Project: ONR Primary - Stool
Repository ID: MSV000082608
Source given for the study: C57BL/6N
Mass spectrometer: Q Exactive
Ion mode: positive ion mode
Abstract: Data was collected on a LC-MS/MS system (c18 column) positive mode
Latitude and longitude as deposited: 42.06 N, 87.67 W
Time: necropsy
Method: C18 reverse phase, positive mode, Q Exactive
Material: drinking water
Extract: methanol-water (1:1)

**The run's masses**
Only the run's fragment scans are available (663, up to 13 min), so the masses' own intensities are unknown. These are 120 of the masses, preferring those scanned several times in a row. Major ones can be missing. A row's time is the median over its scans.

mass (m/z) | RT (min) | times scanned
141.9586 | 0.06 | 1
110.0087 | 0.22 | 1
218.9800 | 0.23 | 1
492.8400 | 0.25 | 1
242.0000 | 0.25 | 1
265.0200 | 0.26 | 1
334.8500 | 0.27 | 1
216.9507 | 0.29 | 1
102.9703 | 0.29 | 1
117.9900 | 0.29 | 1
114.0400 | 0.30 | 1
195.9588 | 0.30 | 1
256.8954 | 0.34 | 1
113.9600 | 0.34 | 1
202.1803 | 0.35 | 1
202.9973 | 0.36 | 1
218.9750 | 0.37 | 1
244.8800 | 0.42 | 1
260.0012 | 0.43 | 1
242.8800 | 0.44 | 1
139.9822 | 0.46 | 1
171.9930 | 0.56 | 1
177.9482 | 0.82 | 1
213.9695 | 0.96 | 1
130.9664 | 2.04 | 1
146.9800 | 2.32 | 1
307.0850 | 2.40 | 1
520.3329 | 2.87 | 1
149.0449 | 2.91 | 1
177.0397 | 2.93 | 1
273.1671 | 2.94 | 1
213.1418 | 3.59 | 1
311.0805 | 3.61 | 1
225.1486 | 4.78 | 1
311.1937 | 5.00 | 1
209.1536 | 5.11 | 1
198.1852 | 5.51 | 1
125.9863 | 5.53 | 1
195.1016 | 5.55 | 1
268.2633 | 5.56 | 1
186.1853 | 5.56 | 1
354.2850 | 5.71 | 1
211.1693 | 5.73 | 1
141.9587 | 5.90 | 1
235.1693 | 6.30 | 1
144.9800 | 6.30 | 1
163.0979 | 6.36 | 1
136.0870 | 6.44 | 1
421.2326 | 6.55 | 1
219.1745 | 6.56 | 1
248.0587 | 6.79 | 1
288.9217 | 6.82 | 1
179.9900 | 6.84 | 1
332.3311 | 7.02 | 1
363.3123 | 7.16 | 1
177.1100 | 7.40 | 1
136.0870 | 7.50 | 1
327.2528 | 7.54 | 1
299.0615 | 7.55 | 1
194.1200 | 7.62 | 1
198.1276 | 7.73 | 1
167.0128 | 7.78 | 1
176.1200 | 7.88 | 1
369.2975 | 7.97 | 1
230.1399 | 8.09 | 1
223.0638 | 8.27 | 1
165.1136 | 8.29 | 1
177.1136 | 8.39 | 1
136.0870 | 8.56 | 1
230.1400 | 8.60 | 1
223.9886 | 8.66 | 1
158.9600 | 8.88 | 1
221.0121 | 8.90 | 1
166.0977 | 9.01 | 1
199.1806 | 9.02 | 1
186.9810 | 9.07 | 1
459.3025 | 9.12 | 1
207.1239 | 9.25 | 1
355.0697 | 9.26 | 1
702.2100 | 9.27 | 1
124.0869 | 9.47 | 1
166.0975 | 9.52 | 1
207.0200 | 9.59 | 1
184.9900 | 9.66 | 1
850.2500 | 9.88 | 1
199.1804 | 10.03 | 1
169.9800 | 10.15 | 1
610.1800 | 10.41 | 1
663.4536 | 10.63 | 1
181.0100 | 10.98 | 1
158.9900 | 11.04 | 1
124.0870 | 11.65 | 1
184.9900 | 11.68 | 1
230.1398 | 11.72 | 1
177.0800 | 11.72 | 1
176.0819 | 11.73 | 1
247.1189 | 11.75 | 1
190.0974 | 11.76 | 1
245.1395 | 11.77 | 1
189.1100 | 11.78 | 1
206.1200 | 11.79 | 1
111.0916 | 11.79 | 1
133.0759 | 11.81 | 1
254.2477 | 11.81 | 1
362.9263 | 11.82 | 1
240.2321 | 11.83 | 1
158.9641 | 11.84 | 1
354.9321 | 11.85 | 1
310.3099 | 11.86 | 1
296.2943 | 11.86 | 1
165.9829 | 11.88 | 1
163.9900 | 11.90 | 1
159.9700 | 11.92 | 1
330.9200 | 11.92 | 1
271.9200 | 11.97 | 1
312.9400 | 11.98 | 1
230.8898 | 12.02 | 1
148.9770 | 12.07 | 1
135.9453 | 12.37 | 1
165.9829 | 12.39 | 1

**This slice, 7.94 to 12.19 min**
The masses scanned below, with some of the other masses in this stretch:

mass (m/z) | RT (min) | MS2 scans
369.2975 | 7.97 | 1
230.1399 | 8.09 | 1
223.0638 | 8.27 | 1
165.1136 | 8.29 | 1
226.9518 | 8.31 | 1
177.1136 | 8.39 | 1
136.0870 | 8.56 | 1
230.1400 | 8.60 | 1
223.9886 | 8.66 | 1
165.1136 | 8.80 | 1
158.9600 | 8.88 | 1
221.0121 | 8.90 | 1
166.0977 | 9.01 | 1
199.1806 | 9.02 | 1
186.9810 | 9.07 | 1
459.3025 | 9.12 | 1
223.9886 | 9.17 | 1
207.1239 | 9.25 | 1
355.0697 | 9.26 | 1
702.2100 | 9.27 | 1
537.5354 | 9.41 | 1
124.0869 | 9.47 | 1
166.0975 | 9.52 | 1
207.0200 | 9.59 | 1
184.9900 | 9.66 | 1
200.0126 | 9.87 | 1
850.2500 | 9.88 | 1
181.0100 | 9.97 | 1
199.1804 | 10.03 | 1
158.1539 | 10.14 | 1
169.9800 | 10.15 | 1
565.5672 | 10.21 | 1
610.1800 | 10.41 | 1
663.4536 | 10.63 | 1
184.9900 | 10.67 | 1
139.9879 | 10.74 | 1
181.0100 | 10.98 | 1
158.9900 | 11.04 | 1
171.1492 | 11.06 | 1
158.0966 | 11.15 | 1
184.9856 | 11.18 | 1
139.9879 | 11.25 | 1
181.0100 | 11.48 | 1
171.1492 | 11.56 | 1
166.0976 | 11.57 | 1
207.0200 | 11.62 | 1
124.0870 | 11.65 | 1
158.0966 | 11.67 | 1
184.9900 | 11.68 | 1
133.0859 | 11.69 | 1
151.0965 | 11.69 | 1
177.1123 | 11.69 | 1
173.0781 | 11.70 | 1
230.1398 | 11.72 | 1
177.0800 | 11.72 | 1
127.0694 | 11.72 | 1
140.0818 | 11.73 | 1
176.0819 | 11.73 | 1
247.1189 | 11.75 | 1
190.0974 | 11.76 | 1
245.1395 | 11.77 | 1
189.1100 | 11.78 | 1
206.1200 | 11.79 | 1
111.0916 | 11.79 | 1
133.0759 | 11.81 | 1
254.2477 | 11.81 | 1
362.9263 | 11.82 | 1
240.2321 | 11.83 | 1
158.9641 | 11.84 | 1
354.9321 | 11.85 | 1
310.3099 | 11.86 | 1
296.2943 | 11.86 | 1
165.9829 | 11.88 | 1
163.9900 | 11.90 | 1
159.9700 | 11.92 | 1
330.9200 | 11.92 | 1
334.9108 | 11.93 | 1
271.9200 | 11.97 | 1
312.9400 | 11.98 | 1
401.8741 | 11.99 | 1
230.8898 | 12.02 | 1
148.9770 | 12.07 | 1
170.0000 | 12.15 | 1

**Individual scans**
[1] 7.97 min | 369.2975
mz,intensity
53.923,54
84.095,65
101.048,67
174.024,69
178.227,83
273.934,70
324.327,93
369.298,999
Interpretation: Ion formula C20H42NaO4+; adduct and structure open. Another ion of the same compound would help confirm this.

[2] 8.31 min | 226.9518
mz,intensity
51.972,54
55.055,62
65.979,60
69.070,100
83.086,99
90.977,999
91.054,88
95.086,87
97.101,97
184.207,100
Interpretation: Likely salt cluster ion.

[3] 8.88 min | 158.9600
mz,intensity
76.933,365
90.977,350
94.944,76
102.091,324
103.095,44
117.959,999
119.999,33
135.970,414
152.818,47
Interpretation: Likely inorganic or metal-containing ion.

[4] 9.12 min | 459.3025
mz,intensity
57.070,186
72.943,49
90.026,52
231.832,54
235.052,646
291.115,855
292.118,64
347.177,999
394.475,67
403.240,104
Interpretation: Ion C28H44O3P+, likely [M+H]+ of C28H43O3P; structure open. Likely class: Benzene and substituted derivatives.
Chance of each structure for C28H43O3P [M+H]+:
bis(2,4-ditert-butylphenyl) hydrogen phosphite, CC(C)(C)c1ccc(OP(O)Oc2ccc(C(C)(C)C)cc2C(C)(C)C)c(C(C)(C)C)c1, p=0.49
bis(3,5-ditert-butylphenyl) hydrogen phosphite, CC(C)(C)c1cc(OP(O)Oc2cc(C(C)(C)C)cc(C(C)(C)C)c2)cc(C(C)(C)C)c1, p=0.03
bis(3,4-ditert-butylphenyl) hydrogen phosphite, CC(C)(C)c1ccc(OP(O)Oc2ccc(C(C)(C)C)c(C(C)(C)C)c2)cc1C(C)(C)C, p=0.03
not listed, p=0.45
Peaks:
m/z 403.240 C24H36O3P+ (loss of C4H8)
m/z 347.177 C20H28O3P+
m/z 291.115 C16H20O3P+
m/z 235.052 C12H12O3P+
m/z 57.070 C4H9+

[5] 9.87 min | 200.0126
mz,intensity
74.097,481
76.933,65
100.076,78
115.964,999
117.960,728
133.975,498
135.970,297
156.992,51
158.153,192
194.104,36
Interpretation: Likely inorganic or metal-containing ion.

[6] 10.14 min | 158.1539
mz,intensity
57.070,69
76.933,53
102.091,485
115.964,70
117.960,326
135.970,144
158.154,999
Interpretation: Ion C9H20NO+, likely [M+H]+ of C9H19NO; structure open.

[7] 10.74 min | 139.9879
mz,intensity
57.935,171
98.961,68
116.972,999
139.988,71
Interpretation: Likely inorganic or metal-containing ion.

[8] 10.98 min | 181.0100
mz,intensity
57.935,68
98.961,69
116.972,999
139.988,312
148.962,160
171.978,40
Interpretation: Likely inorganic or metal-containing ion.

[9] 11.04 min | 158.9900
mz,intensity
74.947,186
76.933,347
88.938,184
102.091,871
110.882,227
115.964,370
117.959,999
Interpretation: Likely inorganic or metal-containing ion. This scan alone may not settle the call.

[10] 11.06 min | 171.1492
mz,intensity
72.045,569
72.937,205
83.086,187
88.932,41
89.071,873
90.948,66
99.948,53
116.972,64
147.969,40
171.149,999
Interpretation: [M+H]+ of C9H18N2O; best candidate, uncertain: 3-Cyclohexyl-1,1-dimethylurea, CN(C)C(=O)NC1CCCCC1.
Chance of each structure for C9H18N2O [M+H]+:
3-Cyclohexyl-1,1-dimethylurea, CN(C)C(=O)NC1CCCCC1, p=0.58
not listed, p=0.42
Peaks:
m/z 171.149 precursor
m/z 89.071 C3H9N2O+ (loss of C6H10)
m/z 83.086 C6H11+ (loss of C3H8N2O)
m/z 72.045 C3H6NO+ (loss of C6H13N)

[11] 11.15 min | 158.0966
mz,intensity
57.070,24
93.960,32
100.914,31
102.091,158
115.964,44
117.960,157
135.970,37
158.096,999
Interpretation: Likely inorganic or metal-containing ion. This scan alone may not settle the call.

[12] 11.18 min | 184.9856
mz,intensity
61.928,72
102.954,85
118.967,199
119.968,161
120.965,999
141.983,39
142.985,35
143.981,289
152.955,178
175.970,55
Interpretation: Likely inorganic or metal-containing ion.

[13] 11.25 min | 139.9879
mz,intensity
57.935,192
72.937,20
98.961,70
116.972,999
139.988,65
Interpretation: Likely inorganic or metal-containing ion.

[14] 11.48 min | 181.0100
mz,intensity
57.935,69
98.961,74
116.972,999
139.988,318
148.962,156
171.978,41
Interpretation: Likely inorganic or metal-containing ion.

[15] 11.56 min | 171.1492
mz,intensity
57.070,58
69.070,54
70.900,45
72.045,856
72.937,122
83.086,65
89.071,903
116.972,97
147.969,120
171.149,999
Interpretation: [M+H]+ of C9H18N2O; best candidate, uncertain: 3-Cyclohexyl-1,1-dimethylurea, CN(C)C(=O)NC1CCCCC1.
Chance of each structure for C9H18N2O [M+H]+:
3-Cyclohexyl-1,1-dimethylurea, CN(C)C(=O)NC1CCCCC1, p=0.58
not listed, p=0.42
Peaks:
m/z 171.149 precursor
m/z 89.071 C3H9N2O+ (loss of C6H10)
m/z 83.086 C6H11+ (loss of C3H8N2O)
m/z 72.045 C3H6NO+ (loss of C6H13N)
m/z 69.070 C5H9+
m/z 57.070 C4H9+

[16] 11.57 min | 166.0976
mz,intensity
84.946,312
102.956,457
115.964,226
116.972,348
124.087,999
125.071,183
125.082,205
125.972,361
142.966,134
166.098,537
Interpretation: Ion C8H12N3O+, likely [M+H]+ of C8H11N3O; structure open.

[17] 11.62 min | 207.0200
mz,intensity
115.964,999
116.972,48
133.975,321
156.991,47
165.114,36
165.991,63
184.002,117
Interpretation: Likely inorganic or metal-containing ion. This scan alone may not settle the call.

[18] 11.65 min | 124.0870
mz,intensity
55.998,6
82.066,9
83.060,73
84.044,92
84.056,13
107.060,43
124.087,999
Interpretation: Ion formula C6H10N3+; adduct and structure open. Likely class: Diazines.
Peaks:
m/z 124.087 precursor
m/z 107.060 C6H7N2+ (loss of NH3)
m/z 84.056 C3H6N3+ (loss of C3H4)
m/z 83.060 C4H7N2+ (loss of C2H3N)
m/z 82.066 C5H8N+ (loss of CH2N2)

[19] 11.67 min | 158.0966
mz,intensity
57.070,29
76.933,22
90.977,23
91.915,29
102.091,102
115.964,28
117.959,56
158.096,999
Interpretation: Likely inorganic or metal-containing ion. This scan alone may not settle the call.

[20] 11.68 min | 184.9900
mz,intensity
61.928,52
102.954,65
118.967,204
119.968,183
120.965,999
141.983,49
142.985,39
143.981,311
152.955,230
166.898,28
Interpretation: Likely inorganic or metal-containing ion.

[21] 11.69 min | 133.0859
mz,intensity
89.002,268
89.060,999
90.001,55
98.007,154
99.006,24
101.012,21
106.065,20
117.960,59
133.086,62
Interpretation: [M+H]+ of C6H12O3, probably Paraldehyde, CC1OC(C)OC(C)O1.
Chance of each structure for C6H12O3 [M+H]+:
Paraldehyde, CC1OC(C)OC(C)O1, p=0.71
9-Crown-3, C1COCCOCCO1, p=0.08
not listed, p=0.21
Peaks:
m/z 133.086 precursor
m/z 89.060 C4H9O2+ (loss of C2H4O)

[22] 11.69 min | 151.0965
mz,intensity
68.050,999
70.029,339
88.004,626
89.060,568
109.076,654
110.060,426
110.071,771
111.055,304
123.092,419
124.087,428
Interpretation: Precursor loses HCN to 124.087. Formula: undetermined. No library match.

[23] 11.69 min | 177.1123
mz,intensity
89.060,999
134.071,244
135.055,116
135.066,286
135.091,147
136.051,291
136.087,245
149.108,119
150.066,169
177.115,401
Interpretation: Ion formula C8H17O4+; adduct and structure open.

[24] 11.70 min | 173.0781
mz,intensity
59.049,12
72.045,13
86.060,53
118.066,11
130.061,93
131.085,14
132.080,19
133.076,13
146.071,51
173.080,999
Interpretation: Ion formula probably C6H14NaO4+. Another ion of the same compound would help confirm this.

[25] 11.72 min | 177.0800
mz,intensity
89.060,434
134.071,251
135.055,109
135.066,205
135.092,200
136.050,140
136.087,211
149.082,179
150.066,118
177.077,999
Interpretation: Formula: undetermined. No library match.

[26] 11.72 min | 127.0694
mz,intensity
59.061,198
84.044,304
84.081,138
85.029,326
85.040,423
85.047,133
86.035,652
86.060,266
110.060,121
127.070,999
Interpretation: Formula: undetermined. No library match.

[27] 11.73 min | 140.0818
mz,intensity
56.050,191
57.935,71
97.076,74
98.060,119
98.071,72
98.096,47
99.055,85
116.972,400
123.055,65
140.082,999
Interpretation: Ion C6H10N3O+, likely [M+H]+ of C6H9N3O; structure open.
Peaks:
m/z 140.082 precursor
m/z 123.055 C6H7N2O+ (loss of NH3)
m/z 99.055 C4H7N2O+ (loss of C2H3N)
m/z 98.071 C4H8N3+ (loss of C2H2O)
m/z 98.060 C5H8NO+ (loss of CH2N2)
m/z 97.076 C5H9N2+ (loss of HNCO)
m/z 56.050 C3H6N+ (loss of C3H4N2O)

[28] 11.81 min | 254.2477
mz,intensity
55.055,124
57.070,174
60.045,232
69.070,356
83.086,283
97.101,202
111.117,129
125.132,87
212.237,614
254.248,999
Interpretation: Ion C16H32NO+, likely [M+H]+ of C16H31NO; structure open.
Peaks:
m/z 254.248 precursor
m/z 212.237 C14H30N+ (loss of C2H2O)
m/z 125.132 C9H17+
m/z 111.117 C8H15+
m/z 97.101 C7H13+
m/z 83.086 C6H11+
m/z 69.070 C5H9+
m/z 60.045 C2H6NO+
m/z 57.070 C4H9+
m/z 55.055 C4H7+

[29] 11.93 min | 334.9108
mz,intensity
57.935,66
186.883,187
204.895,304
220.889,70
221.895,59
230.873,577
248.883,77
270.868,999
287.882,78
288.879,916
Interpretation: Likely inorganic or metal-containing ion.

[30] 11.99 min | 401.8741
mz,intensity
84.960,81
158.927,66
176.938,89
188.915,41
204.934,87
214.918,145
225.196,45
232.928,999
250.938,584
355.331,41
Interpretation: Likely inorganic or metal-containing ion.

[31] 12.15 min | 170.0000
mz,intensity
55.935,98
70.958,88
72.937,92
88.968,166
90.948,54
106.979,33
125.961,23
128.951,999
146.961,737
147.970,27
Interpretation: Likely inorganic or metal-containing ion.

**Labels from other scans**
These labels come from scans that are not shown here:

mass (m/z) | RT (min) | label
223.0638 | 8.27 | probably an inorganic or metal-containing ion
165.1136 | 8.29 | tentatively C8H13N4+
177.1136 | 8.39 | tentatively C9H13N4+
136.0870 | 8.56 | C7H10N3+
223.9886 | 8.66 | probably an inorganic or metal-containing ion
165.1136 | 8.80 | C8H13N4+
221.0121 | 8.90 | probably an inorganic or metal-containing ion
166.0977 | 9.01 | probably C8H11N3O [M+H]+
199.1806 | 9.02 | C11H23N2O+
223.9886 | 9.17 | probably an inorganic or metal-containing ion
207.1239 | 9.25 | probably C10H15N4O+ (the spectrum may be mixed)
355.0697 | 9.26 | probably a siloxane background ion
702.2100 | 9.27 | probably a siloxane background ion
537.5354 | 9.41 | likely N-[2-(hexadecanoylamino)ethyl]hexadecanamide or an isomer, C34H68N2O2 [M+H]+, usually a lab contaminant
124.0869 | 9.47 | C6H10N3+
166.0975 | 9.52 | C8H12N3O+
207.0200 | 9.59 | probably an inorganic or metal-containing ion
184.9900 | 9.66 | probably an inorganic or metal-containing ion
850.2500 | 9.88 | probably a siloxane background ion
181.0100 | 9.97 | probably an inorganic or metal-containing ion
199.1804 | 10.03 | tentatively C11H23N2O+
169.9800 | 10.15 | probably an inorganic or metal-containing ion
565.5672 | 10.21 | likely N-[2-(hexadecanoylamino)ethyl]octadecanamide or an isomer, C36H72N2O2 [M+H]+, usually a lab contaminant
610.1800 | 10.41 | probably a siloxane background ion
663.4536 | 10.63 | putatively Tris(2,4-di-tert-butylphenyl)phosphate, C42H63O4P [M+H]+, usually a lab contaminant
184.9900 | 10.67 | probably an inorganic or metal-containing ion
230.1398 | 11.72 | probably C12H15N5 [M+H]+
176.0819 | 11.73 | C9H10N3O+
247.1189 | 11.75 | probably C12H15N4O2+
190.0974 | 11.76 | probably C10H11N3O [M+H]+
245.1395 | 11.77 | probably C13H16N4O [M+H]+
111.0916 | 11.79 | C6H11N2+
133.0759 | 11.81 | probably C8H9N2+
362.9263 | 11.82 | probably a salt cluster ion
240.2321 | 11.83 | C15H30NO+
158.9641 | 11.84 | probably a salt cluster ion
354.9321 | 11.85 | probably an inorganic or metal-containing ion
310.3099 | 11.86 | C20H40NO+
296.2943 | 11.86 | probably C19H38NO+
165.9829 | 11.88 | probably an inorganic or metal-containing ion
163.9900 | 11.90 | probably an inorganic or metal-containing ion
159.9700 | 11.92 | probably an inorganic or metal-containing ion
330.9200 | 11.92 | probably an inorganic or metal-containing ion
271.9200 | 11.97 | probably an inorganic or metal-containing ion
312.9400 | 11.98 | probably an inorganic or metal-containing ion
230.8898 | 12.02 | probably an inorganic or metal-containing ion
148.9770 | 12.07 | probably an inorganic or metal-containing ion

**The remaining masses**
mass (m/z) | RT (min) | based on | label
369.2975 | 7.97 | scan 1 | probably C20H42NaO4+
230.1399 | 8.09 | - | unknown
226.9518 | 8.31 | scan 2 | probably a salt cluster ion
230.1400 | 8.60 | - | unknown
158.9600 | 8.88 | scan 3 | probably an inorganic or metal-containing ion
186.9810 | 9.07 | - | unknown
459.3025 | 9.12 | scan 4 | probably C28H43O3P [M+H]+
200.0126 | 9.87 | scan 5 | probably an inorganic or metal-containing ion
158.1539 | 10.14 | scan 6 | probably C9H19NO [M+H]+
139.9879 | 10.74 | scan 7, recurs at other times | probably an inorganic or metal-containing ion (perhaps background, or a peak's tail)
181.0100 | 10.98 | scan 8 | probably an inorganic or metal-containing ion
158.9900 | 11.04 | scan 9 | probably an inorganic or metal-containing ion
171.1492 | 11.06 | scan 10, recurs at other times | tentatively 3-Cyclohexyl-1,1-dimethylurea, C9H18N2O [M+H]+ (perhaps background, or a peak's tail)
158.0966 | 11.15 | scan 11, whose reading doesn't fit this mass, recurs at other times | unknown (perhaps background, or a peak's tail)
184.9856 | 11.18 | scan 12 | probably an inorganic or metal-containing ion
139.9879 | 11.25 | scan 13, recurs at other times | probably an inorganic or metal-containing ion (perhaps background, or a peak's tail)
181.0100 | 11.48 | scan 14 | probably an inorganic or metal-containing ion
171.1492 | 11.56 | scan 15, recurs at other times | tentatively 3-Cyclohexyl-1,1-dimethylurea, C9H18N2O [M+H]+ (perhaps background, or a peak's tail)
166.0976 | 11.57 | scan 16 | probably C8H11N3O [M+H]+
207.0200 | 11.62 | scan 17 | probably an inorganic or metal-containing ion
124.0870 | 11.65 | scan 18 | C6H10N3+
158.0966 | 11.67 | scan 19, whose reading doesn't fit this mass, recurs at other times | unknown (perhaps background, or a peak's tail)
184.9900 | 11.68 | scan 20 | probably an inorganic or metal-containing ion
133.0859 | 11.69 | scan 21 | likely Paraldehyde, C6H12O3 [M+H]+
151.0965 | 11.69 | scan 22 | unknown
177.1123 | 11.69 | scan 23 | probably C8H17O4+
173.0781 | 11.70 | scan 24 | tentatively C6H14NaO4+
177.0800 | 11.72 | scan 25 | unknown
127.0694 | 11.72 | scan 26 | unknown
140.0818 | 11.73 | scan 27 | probably C6H9N3O [M+H]+
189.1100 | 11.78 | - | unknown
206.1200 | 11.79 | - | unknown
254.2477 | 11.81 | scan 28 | probably C16H31NO [M+H]+
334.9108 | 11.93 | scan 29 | probably an inorganic or metal-containing ion
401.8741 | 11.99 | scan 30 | probably an inorganic or metal-containing ion
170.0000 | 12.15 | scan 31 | probably an inorganic or metal-containing ion